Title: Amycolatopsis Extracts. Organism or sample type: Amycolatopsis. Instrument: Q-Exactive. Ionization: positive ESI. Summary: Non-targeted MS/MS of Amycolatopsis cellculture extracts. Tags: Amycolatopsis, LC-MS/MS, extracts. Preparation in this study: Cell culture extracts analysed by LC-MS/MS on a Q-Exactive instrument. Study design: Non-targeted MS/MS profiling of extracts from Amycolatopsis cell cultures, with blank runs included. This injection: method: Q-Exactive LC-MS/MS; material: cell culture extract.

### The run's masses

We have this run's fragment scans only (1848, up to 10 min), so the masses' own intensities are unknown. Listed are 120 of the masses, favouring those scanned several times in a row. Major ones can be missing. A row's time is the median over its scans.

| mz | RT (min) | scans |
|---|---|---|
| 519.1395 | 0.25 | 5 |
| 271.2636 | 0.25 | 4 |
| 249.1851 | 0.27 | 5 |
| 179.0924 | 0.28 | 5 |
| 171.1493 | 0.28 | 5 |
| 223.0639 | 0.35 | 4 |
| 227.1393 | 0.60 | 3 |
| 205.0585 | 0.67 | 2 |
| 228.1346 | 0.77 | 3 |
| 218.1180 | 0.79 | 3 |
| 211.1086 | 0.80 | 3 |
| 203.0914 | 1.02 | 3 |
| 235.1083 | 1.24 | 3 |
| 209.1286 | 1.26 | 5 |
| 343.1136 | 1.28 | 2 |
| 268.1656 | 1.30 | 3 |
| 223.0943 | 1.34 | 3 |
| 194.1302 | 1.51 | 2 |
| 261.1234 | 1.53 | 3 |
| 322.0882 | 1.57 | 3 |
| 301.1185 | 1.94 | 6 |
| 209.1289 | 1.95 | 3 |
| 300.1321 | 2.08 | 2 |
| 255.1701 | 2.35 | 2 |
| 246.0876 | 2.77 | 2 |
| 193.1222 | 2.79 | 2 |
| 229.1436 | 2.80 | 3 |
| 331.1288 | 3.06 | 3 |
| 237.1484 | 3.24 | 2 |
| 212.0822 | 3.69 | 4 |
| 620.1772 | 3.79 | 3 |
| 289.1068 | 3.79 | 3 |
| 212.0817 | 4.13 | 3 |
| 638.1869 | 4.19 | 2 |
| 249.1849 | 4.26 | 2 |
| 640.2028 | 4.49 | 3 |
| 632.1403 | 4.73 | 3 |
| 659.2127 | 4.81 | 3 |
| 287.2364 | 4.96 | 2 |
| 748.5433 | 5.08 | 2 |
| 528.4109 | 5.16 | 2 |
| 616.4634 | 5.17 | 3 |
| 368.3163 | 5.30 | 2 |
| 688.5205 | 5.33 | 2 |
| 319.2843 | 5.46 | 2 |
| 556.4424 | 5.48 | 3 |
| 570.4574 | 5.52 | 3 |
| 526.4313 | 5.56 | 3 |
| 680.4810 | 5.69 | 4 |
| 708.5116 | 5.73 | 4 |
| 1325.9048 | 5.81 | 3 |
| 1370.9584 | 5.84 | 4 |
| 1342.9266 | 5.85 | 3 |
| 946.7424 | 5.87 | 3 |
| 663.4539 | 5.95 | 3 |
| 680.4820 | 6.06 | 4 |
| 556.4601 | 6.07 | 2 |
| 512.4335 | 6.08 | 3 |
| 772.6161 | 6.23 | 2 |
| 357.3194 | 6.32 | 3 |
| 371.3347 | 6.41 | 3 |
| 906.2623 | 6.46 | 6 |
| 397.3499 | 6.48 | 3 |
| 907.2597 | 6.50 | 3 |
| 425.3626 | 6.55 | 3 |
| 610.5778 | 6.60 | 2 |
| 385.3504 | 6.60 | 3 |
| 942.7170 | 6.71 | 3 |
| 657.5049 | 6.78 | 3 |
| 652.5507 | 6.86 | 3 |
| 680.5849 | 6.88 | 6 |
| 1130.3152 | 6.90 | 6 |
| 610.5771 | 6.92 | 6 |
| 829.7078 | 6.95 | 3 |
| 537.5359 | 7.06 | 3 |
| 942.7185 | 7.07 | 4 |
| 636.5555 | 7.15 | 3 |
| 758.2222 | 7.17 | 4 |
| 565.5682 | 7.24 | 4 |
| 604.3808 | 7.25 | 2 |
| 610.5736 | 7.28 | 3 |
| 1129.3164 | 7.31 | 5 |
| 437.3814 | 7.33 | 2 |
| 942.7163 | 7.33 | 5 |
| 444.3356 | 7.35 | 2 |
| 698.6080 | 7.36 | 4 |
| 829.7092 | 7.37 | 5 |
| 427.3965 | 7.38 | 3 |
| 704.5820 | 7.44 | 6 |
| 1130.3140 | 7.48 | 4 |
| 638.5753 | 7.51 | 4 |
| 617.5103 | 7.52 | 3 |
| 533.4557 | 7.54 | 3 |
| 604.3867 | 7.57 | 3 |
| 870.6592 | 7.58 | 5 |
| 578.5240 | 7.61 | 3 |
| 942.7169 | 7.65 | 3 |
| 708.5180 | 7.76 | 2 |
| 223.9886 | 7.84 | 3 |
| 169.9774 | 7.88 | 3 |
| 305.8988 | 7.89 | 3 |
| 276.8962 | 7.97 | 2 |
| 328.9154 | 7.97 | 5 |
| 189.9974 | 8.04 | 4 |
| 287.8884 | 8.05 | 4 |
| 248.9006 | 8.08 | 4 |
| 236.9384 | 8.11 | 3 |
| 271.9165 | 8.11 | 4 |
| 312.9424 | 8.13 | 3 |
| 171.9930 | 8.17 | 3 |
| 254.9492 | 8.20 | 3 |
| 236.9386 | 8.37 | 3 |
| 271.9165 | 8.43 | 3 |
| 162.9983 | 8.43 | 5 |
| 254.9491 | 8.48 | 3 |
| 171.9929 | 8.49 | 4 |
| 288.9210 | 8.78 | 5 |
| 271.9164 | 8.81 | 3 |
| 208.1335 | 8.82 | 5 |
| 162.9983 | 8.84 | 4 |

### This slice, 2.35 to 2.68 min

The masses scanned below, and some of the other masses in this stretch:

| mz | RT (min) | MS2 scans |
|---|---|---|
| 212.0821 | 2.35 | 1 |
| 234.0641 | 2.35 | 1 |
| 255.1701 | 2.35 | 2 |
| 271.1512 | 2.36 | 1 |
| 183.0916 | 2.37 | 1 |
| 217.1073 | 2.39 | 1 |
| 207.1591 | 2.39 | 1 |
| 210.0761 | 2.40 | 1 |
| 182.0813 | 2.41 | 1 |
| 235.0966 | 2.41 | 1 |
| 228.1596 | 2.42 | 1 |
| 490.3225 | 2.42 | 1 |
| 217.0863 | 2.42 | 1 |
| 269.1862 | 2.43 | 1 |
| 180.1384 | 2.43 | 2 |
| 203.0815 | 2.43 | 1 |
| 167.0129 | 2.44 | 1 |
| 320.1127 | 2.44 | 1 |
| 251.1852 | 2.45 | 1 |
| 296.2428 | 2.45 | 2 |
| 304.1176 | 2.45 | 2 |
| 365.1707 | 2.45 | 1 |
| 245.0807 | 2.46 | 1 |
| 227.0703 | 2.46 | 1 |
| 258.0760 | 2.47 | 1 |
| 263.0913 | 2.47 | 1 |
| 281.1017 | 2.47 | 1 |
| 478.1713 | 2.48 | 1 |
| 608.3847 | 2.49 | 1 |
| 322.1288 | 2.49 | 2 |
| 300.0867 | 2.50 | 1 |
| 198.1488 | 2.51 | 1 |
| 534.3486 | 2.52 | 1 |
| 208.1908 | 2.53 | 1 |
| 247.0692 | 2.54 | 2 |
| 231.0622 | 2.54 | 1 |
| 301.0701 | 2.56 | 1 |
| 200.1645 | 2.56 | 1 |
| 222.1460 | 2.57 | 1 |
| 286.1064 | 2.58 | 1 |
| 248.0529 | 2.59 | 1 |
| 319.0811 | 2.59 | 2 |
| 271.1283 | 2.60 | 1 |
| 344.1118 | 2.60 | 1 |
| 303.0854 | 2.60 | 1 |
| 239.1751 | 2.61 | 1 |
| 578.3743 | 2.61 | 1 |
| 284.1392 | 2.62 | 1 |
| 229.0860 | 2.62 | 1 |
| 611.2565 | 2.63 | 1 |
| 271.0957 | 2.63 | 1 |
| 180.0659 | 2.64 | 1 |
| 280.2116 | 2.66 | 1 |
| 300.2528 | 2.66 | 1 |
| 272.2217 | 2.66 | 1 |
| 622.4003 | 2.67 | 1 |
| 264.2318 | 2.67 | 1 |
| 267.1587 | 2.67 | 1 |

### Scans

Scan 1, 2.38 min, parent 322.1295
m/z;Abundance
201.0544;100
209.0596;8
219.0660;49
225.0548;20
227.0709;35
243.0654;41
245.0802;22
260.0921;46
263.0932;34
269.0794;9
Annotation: Tentative composition C16H20NO6+. Estimated probability 0.80.
Peaks: 269.0794 C16H13O4+ | 263.0932 C14H15O5+ | 260.0921 C14H14NO4+ | 245.0802 C14H13O4+ | 243.0654 C14H11O4+ | 227.0709 C14H11O3+ | 225.0548 C14H9O3+ | 219.0660 C12H11O4+ | 209.0596 C14H9O2+ | 201.0544 C12H9O3+

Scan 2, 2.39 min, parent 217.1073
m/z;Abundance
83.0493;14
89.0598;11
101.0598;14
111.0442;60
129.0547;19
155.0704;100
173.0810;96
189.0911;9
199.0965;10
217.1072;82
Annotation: Composition C10H17O5+; not identified further. Estimated probability 0.99.
Peaks: 217.1072 precursor | 199.0965 C10H15O4+ | 173.0810 C8H13O4+ | 155.0704 C8H11O3+ | 129.0547 C6H9O3+ | 111.0442 C6H7O2+ | 101.0598 C5H9O2+ | 89.0598 C4H9O2+ | 83.0493 C5H7O+

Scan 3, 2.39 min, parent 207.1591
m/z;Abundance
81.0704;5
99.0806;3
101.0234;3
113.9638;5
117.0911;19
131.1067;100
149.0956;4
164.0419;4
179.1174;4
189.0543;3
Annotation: Likely formula C10H22O4 ([M+H]+, ion C10H23O4+). Estimated probability 0.97. Likely class: Organooxygen compounds.
Peaks: 131.1067 C7H15O2+ | 117.0911 C6H13O2+ | 81.0704 C6H9+
Possible structures for C10H22O4 [M+H]+ (probability): COCC(C)OCC(C)OCC(C)O 16% | 3-[3-(3-methoxypropoxy)propoxy]propan-1-ol, COCCCOCCCOCCCO 4% | other 80%

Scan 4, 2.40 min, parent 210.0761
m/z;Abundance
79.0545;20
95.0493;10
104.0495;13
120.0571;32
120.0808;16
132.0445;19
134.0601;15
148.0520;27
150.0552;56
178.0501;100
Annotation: Likely formula C10H11NO4 ([M+H]+, ion C10H12NO4+). Estimated probability 0.97. Likely class: Benzene and substituted derivatives.
Peaks: 178.0501 C9H8NO3+ | 150.0552 C8H8NO2+ | 148.0520 C9H8O2+• | 134.0601 C8H8NO+ | 132.0445 C8H6NO+ | 120.0808 C8H10N+ | 120.0571 C8H8O+• | 104.0495 C7H6N+ | 95.0493 C6H7O+ | 79.0545 C6H7+

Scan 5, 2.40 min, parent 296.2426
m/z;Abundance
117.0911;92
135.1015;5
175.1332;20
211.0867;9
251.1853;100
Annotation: [M+NH4]+ of C14H30O5; best candidate, uncertain: CCOCC(C)OCC(C)OCC(C)OCC(C)O. Estimated probability 0.54. Likely class: Organooxygen compounds. A better scan would help confirm this.
Peaks: 251.1853 C12H27O5+ | 135.1015 C6H15O3+ | 117.0911 C6H13O2+
Possible structures for C14H30O5 [M+NH4]+ (probability): CCOCC(C)OCC(C)OCC(C)OCC(C)O 54% | 2-[2-[2-(2-ethoxypropoxy)propoxy]propoxy]propan-1-ol, CCOC(C)COC(C)COC(C)COC(C)CO 5% | other 41%

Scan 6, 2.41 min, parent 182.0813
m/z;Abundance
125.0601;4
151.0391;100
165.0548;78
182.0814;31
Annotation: Composition C9H12NO3+; not identified further. Estimated probability 0.95.
Peaks: 182.0814 precursor | 165.0548 C9H9O3+ | 151.0391 C8H7O3+

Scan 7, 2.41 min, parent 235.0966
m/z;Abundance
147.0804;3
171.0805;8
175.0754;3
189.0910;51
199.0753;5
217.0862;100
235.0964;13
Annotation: Likely formula C13H14O4 ([M+H]+, ion C13H15O4+). Estimated probability 0.96.
Peaks: 235.0964 precursor | 217.0862 C13H13O3+ | 199.0753 C13H11O2+ | 189.0910 C12H13O2+ | 171.0805 C12H11O+

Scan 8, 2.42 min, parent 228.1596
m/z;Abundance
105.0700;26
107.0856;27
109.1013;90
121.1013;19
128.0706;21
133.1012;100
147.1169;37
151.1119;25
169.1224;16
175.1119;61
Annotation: Composition C12H22NO3+; not identified further. Estimated probability 1.00.
Peaks: 175.1119 C12H15O+ | 169.1224 C10H17O2+ | 151.1119 C10H15O+ | 147.1169 C11H15+ | 133.1012 C10H13+ | 121.1013 C9H13+ | 109.1013 C8H13+ | 107.0856 C8H11+ | 105.0700 C8H9+

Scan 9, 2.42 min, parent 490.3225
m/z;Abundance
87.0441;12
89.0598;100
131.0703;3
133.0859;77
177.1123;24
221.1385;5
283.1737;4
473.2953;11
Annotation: Likely COCCOCCOCCOCCOCCOCCOCCOCCOCCOCCO (C21H44O11, [M+NH4]+). Estimated probability 0.71. Likely class: Organooxygen compounds.
Peaks: 473.2953 C21H45O11+ | 283.1737 C12H27O7+ from *OCCOCCOCCOCCOCCOCCO | 221.1385 C10H21O5+ | 177.1123 C8H17O4+ | 133.0859 C6H13O3+ | 89.0598 C4H9O2+ | 87.0441 C4H7O2+
Possible structures for C21H44O11 [M+NH4]+ (probability): COCCOCCOCCOCCOCCOCCOCCOCCOCCOCCO 71% | other 29%

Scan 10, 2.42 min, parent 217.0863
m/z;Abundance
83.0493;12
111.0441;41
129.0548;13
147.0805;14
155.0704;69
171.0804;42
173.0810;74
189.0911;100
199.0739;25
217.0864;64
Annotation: Elutes with scan 7, and together they fit one molecule, C13H14O4, as [M+H]+ there and [M+H-H2O]+ here. That would make the ion C13H13O3+.
Peaks: 217.0864 precursor | 189.0911 C12H13O2+ | 171.0804 C12H11O+ | 147.0805 C10H11O+ | 129.0548 C6H9O3+ | 111.0441 C6H7O2+ | 83.0493 C5H7O+

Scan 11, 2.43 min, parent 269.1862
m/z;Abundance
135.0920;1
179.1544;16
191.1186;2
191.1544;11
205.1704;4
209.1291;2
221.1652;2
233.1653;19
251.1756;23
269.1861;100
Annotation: Likely formula C14H24N2O3 ([M+H]+, ion C14H25N2O3+). Estimated probability 0.87. Likely class: Diazines.
Peaks: 269.1861 precursor | 251.1756 C14H23N2O2+ | 233.1653 C14H21N2O+ | 221.1652 C13H21N2O+ | 209.1291 C11H17N2O2+ | 205.1704 C13H21N2+ | 191.1544 C12H19N2+ | 191.1186 C11H15N2O+ | 179.1544 C11H19N2+ | 135.0920 C8H11N2+

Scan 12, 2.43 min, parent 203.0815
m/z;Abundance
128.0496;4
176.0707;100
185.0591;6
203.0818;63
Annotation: Likely formula C11H10N2O2 ([M+H]+, ion C11H11N2O2+). Estimated probability 0.94.
Peaks: 203.0818 precursor | 176.0707 C10H10NO2+

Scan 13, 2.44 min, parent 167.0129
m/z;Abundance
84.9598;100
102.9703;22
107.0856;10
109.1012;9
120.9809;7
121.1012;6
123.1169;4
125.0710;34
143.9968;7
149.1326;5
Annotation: Likely calcium adduct ion: CaC5H7N2O2+. A better scan would help confirm this. Estimated probability 0.87.

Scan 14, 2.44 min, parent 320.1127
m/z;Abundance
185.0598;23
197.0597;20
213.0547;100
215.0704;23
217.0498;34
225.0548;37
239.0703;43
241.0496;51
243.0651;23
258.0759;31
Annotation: Composition C16H18NO6+; not identified further. Estimated probability 1.00.
Peaks: 258.0759 C14H12NO4+ | 243.0651 C14H11O4+ | 241.0496 C14H9O4+ | 239.0703 C15H11O3+ | 225.0548 C14H9O3+ | 217.0498 C12H9O4+ | 215.0704 C13H11O3+ | 213.0547 C13H9O3+ | 197.0597 C13H9O2+ | 185.0598 C12H9O2+

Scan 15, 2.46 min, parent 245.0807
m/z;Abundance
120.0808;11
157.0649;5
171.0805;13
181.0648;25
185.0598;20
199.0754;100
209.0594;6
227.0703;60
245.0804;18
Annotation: Formula only (level 4): ion C14H13O4+; adduct uncertain.
Peaks: 245.0804 precursor | 227.0703 C14H11O3+ | 209.0594 C14H9O2+ | 199.0754 C13H11O2+ | 185.0598 C12H9O2+ | 181.0648 C13H9O+ | 171.0805 C12H11O+ | 157.0649 C11H9O+

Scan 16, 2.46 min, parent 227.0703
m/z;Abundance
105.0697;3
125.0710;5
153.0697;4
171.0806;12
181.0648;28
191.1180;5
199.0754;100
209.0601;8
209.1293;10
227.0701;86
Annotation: Composition C14H11O3+; not identified further. Estimated probability 1.00.
Peaks: 227.0701 precursor | 209.0601 C14H9O2+ | 199.0754 C13H11O2+ | 181.0648 C13H9O+ | 171.0806 C12H11O+ | 153.0697 C12H9+

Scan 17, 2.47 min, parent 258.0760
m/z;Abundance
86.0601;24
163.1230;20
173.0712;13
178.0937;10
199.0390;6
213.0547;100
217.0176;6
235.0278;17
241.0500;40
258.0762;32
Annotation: Composition C14H12NO4+; not identified further. Estimated probability 0.93.
Peaks: 258.0762 precursor | 241.0500 C14H9O4+ | 213.0547 C13H9O3+ | 199.0390 C12H7O3+

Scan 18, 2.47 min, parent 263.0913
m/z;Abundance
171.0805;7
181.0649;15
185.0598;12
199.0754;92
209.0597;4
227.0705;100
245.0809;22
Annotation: Composition C14H15O5+; not identified further. Possibly formed in the source. Estimated probability 0.99.
Peaks: 245.0809 C14H13O4+ | 227.0705 C14H11O3+ | 209.0597 C14H9O2+ | 199.0754 C13H11O2+ | 185.0598 C12H9O2+ | 181.0649 C13H9O+ | 171.0805 C12H11O+

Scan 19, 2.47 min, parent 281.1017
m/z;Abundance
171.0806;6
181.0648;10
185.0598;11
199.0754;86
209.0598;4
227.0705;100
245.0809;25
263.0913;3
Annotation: Likely formula C14H16O6 ([M+H]+, ion C14H17O6+). Estimated probability 0.93.
Peaks: 245.0809 C14H13O4+ | 227.0705 C14H11O3+ | 209.0598 C14H9O2+ | 199.0754 C13H11O2+ | 185.0598 C12H9O2+ | 181.0648 C13H9O+ | 171.0806 C12H11O+
Possible structures for C14H16O6 [M+H]+ (probability): Juglomycin I, O=C(O)CC(O)CC1CC(=O)c2c(O)cccc2C1O 34% | other 66%

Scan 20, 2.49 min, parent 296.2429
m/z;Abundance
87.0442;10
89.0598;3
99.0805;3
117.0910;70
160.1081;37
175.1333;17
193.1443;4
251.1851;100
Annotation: [M+NH4]+ of C14H30O5; best candidate, uncertain: CCOCC(C)OCC(C)OCC(C)OCC(C)O. Estimated probability 0.60.
Peaks: 251.1851 C12H27O5+ | 193.1443 C9H21O4+ | 117.0910 C6H13O2+ | 87.0442 C4H7O2+
Possible structures for C14H30O5 [M+NH4]+ (probability): CCOCC(C)OCC(C)OCC(C)OCC(C)O 60% | 2-[2-[2-(2-ethoxypropoxy)propoxy]propoxy]propan-1-ol, CCOC(C)COC(C)COC(C)COC(C)CO 6% | other 34%

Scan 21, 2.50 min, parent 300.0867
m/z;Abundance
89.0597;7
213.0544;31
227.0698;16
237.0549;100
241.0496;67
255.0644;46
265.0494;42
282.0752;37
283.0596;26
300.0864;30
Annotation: Composition C16H14NO5+; not identified further. Estimated probability 0.99.
Peaks: 300.0864 precursor | 283.0596 C16H11O5+ | 282.0752 C16H12NO4+ | 265.0494 C16H9O4+ | 255.0644 C15H11O4+ | 241.0496 C14H9O4+ | 237.0549 C15H9O3+ | 227.0698 C14H11O3+ | 213.0544 C13H9O3+

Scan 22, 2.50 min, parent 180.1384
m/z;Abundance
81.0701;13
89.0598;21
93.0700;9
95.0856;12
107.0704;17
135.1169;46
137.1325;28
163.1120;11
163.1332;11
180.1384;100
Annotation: Composition C11H18NO+; not identified further. Estimated probability 1.00.
Peaks: 180.1384 precursor | 163.1120 C11H15O+ | 137.1325 C10H17+ | 135.1169 C10H15+ | 95.0856 C7H11+ | 93.0700 C7H9+ | 81.0701 C6H9+

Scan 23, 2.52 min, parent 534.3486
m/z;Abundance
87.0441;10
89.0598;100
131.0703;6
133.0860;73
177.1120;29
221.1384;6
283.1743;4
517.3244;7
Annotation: Likely formula C23H48O12 ([M+NH4]+, ion C23H52NO12+). Estimated probability 0.99. Likely class: Organooxygen compounds.
Peaks: 517.3244 C23H49O12+ | 283.1743 C12H27O7+ | 221.1384 C10H21O5+ | 177.1120 C8H17O4+ | 133.0860 C6H13O3+ | 131.0703 C6H11O3+ | 89.0598 C4H9O2+ | 87.0441 C4H7O2+

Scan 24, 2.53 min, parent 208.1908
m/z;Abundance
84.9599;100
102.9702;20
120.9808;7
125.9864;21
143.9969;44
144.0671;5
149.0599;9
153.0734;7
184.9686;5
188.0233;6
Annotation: Tentative composition C10H26NO3+. This spectrum alone may not be enough to confirm it. Some main peaks are unassigned, so the spectrum may be mixed.

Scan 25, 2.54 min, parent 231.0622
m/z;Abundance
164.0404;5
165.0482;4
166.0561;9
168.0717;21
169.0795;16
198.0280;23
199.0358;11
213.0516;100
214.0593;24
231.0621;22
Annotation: Likely formula C9H14N2OS2 ([M+H]+, ion C9H15N2OS2+). Estimated probability 0.98.
Peaks: 231.0621 precursor | 214.0593 C9H14N2S2+• | 213.0516 C9H13N2S2+ | 199.0358 C8H11N2S2+ | 198.0280 C8H10N2S2+• | 169.0795 C8H13N2S+ | 168.0717 C8H12N2S+•

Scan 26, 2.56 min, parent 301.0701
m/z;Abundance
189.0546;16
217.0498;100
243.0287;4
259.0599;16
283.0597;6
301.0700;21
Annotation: Composition C16H13O6+; not identified further. Estimated probability 1.00.
Peaks: 301.0700 precursor | 283.0597 C16H11O5+ | 259.0599 C14H11O5+ | 217.0498 C12H9O4+ | 189.0546 C11H9O3+

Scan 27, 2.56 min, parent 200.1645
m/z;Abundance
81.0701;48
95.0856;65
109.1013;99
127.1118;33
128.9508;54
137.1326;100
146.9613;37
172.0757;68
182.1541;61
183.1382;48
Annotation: Composition C11H22NO2+; not identified further. Estimated probability 0.97.
Peaks: 183.1382 C11H19O2+ | 182.1541 C11H20NO+ | 137.1326 C10H17+ | 127.1118 C8H15O+ | 109.1013 C8H13+ | 95.0856 C7H11+ | 81.0701 C6H9+

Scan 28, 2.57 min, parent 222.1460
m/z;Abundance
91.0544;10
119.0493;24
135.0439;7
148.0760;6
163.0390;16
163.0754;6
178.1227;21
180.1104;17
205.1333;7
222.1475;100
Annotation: Composition C11H21NNaO2+; not identified further. This ion alone may not settle the call.

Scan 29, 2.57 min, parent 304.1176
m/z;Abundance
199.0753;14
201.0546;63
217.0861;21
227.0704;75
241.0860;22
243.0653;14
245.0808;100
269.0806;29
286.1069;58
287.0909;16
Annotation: Composition C16H18NO5+; not identified further. Estimated probability 1.00.
Peaks: 287.0909 C16H15O5+ | 286.1069 C16H16NO4+ | 269.0806 C16H13O4+ | 245.0808 C14H13O4+ | 243.0653 C14H11O4+ | 241.0860 C15H13O3+ | 227.0704 C14H11O3+ | 217.0861 C13H13O3+ | 201.0546 C12H9O3+ | 199.0753 C13H11O2+

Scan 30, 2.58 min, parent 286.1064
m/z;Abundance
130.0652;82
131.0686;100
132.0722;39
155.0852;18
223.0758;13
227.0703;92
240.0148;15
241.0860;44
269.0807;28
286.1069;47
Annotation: Tentative composition C16H16NO4+. This ion alone may not settle the call. Estimated probability 0.63.
Peaks: 286.1069 precursor | 269.0807 C16H13O4+ | 241.0860 C15H13O3+ | 227.0703 C14H11O3+ | 223.0758 C15H11O2+ | 155.0852 C12H11+ | 130.0652 C9H8N+

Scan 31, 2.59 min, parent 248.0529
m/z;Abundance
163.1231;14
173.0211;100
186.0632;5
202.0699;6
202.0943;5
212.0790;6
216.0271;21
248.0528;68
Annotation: Composition C10H11NNaO5+; not identified further. This ion alone may not settle the call. Estimated probability 0.90.
Peaks: 248.0528 precursor | 216.0271 C9H7NNaO4+ | 173.0211 C8H6NaO3+

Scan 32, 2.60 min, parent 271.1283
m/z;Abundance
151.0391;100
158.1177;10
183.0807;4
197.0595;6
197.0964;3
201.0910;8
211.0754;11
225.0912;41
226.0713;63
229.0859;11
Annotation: Tentative composition C12H19N2O5+. Estimated probability 0.61.
Peaks: 226.0713 C10H12NO5+ | 158.1177 C8H16NO2+ | 151.0391 C8H7O3+

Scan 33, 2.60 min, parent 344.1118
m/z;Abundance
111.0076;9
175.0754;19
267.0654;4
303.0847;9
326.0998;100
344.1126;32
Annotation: Ranked ion formulas (unconfirmed): C16H19NNaO6+, score 0.57. If right, neutral C16H19NO6, [M+Na]+. If C16H19NNaO6+: assigned product ions: 326.0998 C16H17NNaO5+, 267.0654 C16H11O4+, 175.0754 C11H11O2+, 111.0076 C5H3O3+. Precursor loses H2O to 326.0998.

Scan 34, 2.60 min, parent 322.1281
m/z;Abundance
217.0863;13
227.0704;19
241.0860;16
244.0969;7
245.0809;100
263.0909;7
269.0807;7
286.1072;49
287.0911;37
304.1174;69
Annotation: Likely formula C16H19NO6 ([M+H]+, ion C16H20NO6+). Estimated probability 0.87.
Peaks: 304.1174 C16H18NO5+ | 287.0911 C16H15O5+ | 286.1072 C16H16NO4+ | 269.0807 C16H13O4+ | 263.0909 C14H15O5+ | 245.0809 C14H13O4+ | 244.0969 C14H14NO3+ | 241.0860 C15H13O3+ | 227.0704 C14H11O3+ | 217.0863 C13H13O3+

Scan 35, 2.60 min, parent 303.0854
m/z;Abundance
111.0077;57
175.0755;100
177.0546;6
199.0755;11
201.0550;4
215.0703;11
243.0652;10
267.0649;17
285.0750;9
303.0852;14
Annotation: Likely formula C16H14O6 ([M+H]+, ion C16H15O6+). Estimated probability 0.99.
Peaks: 303.0852 precursor | 285.0750 C16H13O5+ | 267.0649 C16H11O4+ | 243.0652 C14H11O4+ | 215.0703 C13H11O3+ | 201.0550 C12H9O3+ | 199.0755 C13H11O2+ | 177.0546 C10H9O3+ | 175.0755 C11H11O2+ | 111.0077 C5H3O3+
Possible structures for C16H14O6 [M+H]+ (probability): CC1(O)CC(=O)c2c(Cc3cc(O)cc(=O)o3)cccc2O1 16% | EM18, CC1(O)CC(=O)c2c(O)cccc2C1c1cc(=O)cc(O)o1 14% | Mutactin, Cc1cc(O)c2c(c1-c1cc(=O)cc(O)o1)CC(O)CC2=O 5% | Cc1cccc2c1C(=O)CC(O)(Cc1cc(=O)cc(O)o1)O2 (in silico) 3% | other 62%

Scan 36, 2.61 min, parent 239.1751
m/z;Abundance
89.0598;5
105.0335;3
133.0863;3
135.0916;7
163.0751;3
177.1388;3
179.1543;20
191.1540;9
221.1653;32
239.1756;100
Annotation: Likely formula C13H22N2O2 ([M+H]+, ion C13H23N2O2+). Estimated probability 0.79.
Peaks: 239.1756 precursor | 221.1653 C13H21N2O+ | 191.1540 C12H19N2+ | 179.1543 C11H19N2+ | 177.1388 C11H17N2+ | 135.0916 C8H11N2+ | 105.0335 C7H5O+

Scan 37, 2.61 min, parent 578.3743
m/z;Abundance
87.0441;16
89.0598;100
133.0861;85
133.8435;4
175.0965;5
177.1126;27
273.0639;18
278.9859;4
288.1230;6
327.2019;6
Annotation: Likely formula C25H52O13 ([M+NH4]+, ion C25H56NO13+). Estimated probability 0.93.
Peaks: 327.2019 C14H31O8+ | 288.1230 C16H18NO4+ | 177.1126 C8H17O4+ | 175.0965 C8H15O4+ | 133.0861 C6H13O3+ | 89.0598 C4H9O2+ | 87.0441 C4H7O2+
Possible structures for C25H52O13 [M+NH4]+ (probability): COCCOCCOCCOCCOCCOCCOCCOCCOCCOCCOCCOCCO 19% | CC(O)COCCOCCOCCOCCOCCOCCOCCOCCOCCOCCOCCO 11% | other 70%

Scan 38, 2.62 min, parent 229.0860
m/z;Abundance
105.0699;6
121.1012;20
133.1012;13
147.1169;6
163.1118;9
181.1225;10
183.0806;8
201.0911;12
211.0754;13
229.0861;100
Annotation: Composition C14H13O3+; not identified further.

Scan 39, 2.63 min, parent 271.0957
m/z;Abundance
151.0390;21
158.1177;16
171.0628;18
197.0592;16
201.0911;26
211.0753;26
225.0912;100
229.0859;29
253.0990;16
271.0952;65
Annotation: Likely formula C16H14O4 ([M+H]+, ion C16H15O4+). Estimated probability 0.71.
Peaks: 271.0952 precursor | 229.0859 C14H13O3+ | 225.0912 C15H13O2+ | 211.0753 C14H11O2+ | 201.0911 C13H13O2+ | 197.0592 C13H9O2+ | 151.0390 C8H7O3+

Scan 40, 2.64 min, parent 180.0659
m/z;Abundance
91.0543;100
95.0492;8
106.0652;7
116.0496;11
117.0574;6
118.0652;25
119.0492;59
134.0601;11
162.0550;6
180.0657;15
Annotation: Likely formula C9H9NO3 ([M+H]+, ion C9H10NO3+). Estimated probability 0.84.
Peaks: 180.0657 precursor | 162.0550 C9H8NO2+ | 134.0601 C8H8NO+ | 119.0492 C8H7O+ | 118.0652 C8H8N+ | 116.0496 C8H6N+ | 106.0652 C7H8N+ | 95.0492 C6H7O+ | 91.0543 C7H7+

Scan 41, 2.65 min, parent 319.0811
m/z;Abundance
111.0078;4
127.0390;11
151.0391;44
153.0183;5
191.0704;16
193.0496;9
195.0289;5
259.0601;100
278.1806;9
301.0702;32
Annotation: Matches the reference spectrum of Octoketide 4b. Formula C16H14O7, ion [M+H]+, structure Cc1cc(O)cc2c1C(=O)CC(O)(Cc1cc(=O)cc(O)o1)O2. Compound class: Organoheterocyclic compounds / Benzopyrans.
Peaks: 301.0702 C16H13O6+ | 259.0601 C14H11O5+ | 195.0289 C9H7O5+ | 193.0496 C10H9O4+ from *C1(O)CC(=O)c2c(C)cc(O)cc2O1 | 191.0704 C11H11O3+ | 153.0183 C7H5O4+ | 151.0391 C8H7O3+ | 127.0390 C6H7O3+ from *Cc1cc(=O)cc(O)o1 | 111.0078 C5H3O3+ from *c1cc(=O)cc(O)o1

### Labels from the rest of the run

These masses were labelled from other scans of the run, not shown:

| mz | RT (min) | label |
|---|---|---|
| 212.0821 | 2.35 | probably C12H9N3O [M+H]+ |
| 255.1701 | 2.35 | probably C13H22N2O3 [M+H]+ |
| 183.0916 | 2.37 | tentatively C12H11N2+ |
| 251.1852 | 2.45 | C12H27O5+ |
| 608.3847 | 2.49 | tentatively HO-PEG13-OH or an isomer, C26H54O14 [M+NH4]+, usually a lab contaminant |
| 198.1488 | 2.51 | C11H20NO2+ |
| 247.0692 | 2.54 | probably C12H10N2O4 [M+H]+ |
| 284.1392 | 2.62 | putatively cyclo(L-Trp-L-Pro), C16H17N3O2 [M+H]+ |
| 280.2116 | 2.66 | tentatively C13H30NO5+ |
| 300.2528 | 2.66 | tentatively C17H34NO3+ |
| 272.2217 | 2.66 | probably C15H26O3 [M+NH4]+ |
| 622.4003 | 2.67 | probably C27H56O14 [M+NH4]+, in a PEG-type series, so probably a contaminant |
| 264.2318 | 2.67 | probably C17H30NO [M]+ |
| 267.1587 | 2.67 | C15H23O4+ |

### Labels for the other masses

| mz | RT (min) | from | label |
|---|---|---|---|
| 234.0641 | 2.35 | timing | probably [M+Na]+ of the molecule that gives 212.0821 (C12H9N3O) |
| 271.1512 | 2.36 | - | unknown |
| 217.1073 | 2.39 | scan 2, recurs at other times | C10H17O5+ (perhaps background, or a peak's tail) |
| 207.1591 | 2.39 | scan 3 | probably C10H22O4 [M+H]+ |
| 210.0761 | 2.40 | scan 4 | probably C10H11NO4 [M+H]+ |
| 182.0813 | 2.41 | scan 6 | C9H12NO3+ |
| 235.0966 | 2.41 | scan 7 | probably C13H14O4 [M+H]+ |
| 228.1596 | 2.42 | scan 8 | C12H22NO3+ |
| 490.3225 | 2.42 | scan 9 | likely COCCOCCOCCOCCOCCOCCOCCOCCOCCOCCO, C21H44O11 [M+NH4]+, usually a lab contaminant |
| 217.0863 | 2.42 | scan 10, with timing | probably [M+H-H2O]+ of the molecule that gives 235.0966 (C13H14O4) |
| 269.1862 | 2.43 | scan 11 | probably C14H24N2O3 [M+H]+ |
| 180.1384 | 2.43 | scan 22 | C11H18NO+ |
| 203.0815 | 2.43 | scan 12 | probably C11H10N2O2 [M+H]+ |
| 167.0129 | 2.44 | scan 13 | probably a calcium adduct ion |
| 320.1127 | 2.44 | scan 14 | C16H18NO6+ |
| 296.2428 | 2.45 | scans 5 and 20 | tentatively CCOCC(C)OCC(C)OCC(C)OCC(C)O, C14H30O5 [M+NH4]+, usually a lab contaminant |
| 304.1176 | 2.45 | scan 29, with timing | probably [M+H-H2O]+ of the molecule that gives 322.1288 (C16H19NO6) |
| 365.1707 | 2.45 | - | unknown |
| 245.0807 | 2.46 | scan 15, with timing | probably [M+H-2H2O]+ of the molecule that gives 281.1017 (C14H16O6) |
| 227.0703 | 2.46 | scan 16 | C14H11O3+ |
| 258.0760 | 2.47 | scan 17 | C14H12NO4+ |
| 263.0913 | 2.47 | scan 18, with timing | probably [M+H-H2O]+ of the molecule that gives 281.1017 (C14H16O6) |
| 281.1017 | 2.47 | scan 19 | probably C14H16O6 [M+H]+ |
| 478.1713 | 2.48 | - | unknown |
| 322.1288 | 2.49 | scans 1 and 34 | probably C16H19NO6 [M+H]+ |
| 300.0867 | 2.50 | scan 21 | C16H14NO5+ |
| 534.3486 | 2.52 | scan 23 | probably C23H48O12 [M+NH4]+, in a PEG-type series, so probably a contaminant |
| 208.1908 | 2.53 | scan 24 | tentatively C10H26NO3+ (the spectrum may be mixed) |
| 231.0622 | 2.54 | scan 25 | probably C9H14N2OS2 [M+H]+ |
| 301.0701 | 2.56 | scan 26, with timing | probably [M+H-H2O]+ of the molecule that gives 319.0811 (putatively Octoketide 4b) |
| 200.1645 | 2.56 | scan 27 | C11H22NO2+ |
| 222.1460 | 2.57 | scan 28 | probably C11H21NNaO2+ |
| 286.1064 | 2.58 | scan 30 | tentatively C16H16NO4+ |
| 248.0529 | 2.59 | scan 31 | probably C10H11NNaO5+ |
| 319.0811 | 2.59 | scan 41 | putatively Octoketide 4b, C16H14O7 [M+H]+ |
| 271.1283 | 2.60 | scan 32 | tentatively C12H19N2O5+ |
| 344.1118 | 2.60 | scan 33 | unknown |
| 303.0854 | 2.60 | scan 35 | probably C16H14O6 [M+H]+ |
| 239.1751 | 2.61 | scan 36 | probably C13H22N2O2 [M+H]+ |
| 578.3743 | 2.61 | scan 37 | probably C25H52O13 [M+NH4]+, in a PEG-type series, so probably a contaminant |
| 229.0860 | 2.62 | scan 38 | probably C14H13O3+ |
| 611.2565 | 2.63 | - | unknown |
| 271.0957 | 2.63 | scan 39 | probably C16H14O4 [M+H]+ |
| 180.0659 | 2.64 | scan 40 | probably C9H9NO3 [M+H]+ |

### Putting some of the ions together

- At 2.35 min, 2 masses probably come from one molecule, C12H9N3O: 212.0821 [M+H]+ and 234.0641 [M+Na]+.
- At 2.41 min, 2 masses probably come from one molecule, C13H14O4: 235.0966 [M+H]+ and 217.0863 [M+H-H2O]+.
- At 2.47 min, 3 masses probably come from one molecule, C14H16O6: 281.1017 [M+H]+, 263.0913 [M+H-H2O]+ and 245.0807 [M+H-2H2O]+.
- At 2.49 min, 2 masses probably come from one molecule, C16H19NO6: 322.1288 [M+H]+ and 304.1176 [M+H-H2O]+.
- At 2.59 min, 2 masses probably come from one molecule, putatively Octoketide 4b (C16H14O7): 319.0811 [M+H]+ and 301.0701 [M+H-H2O]+.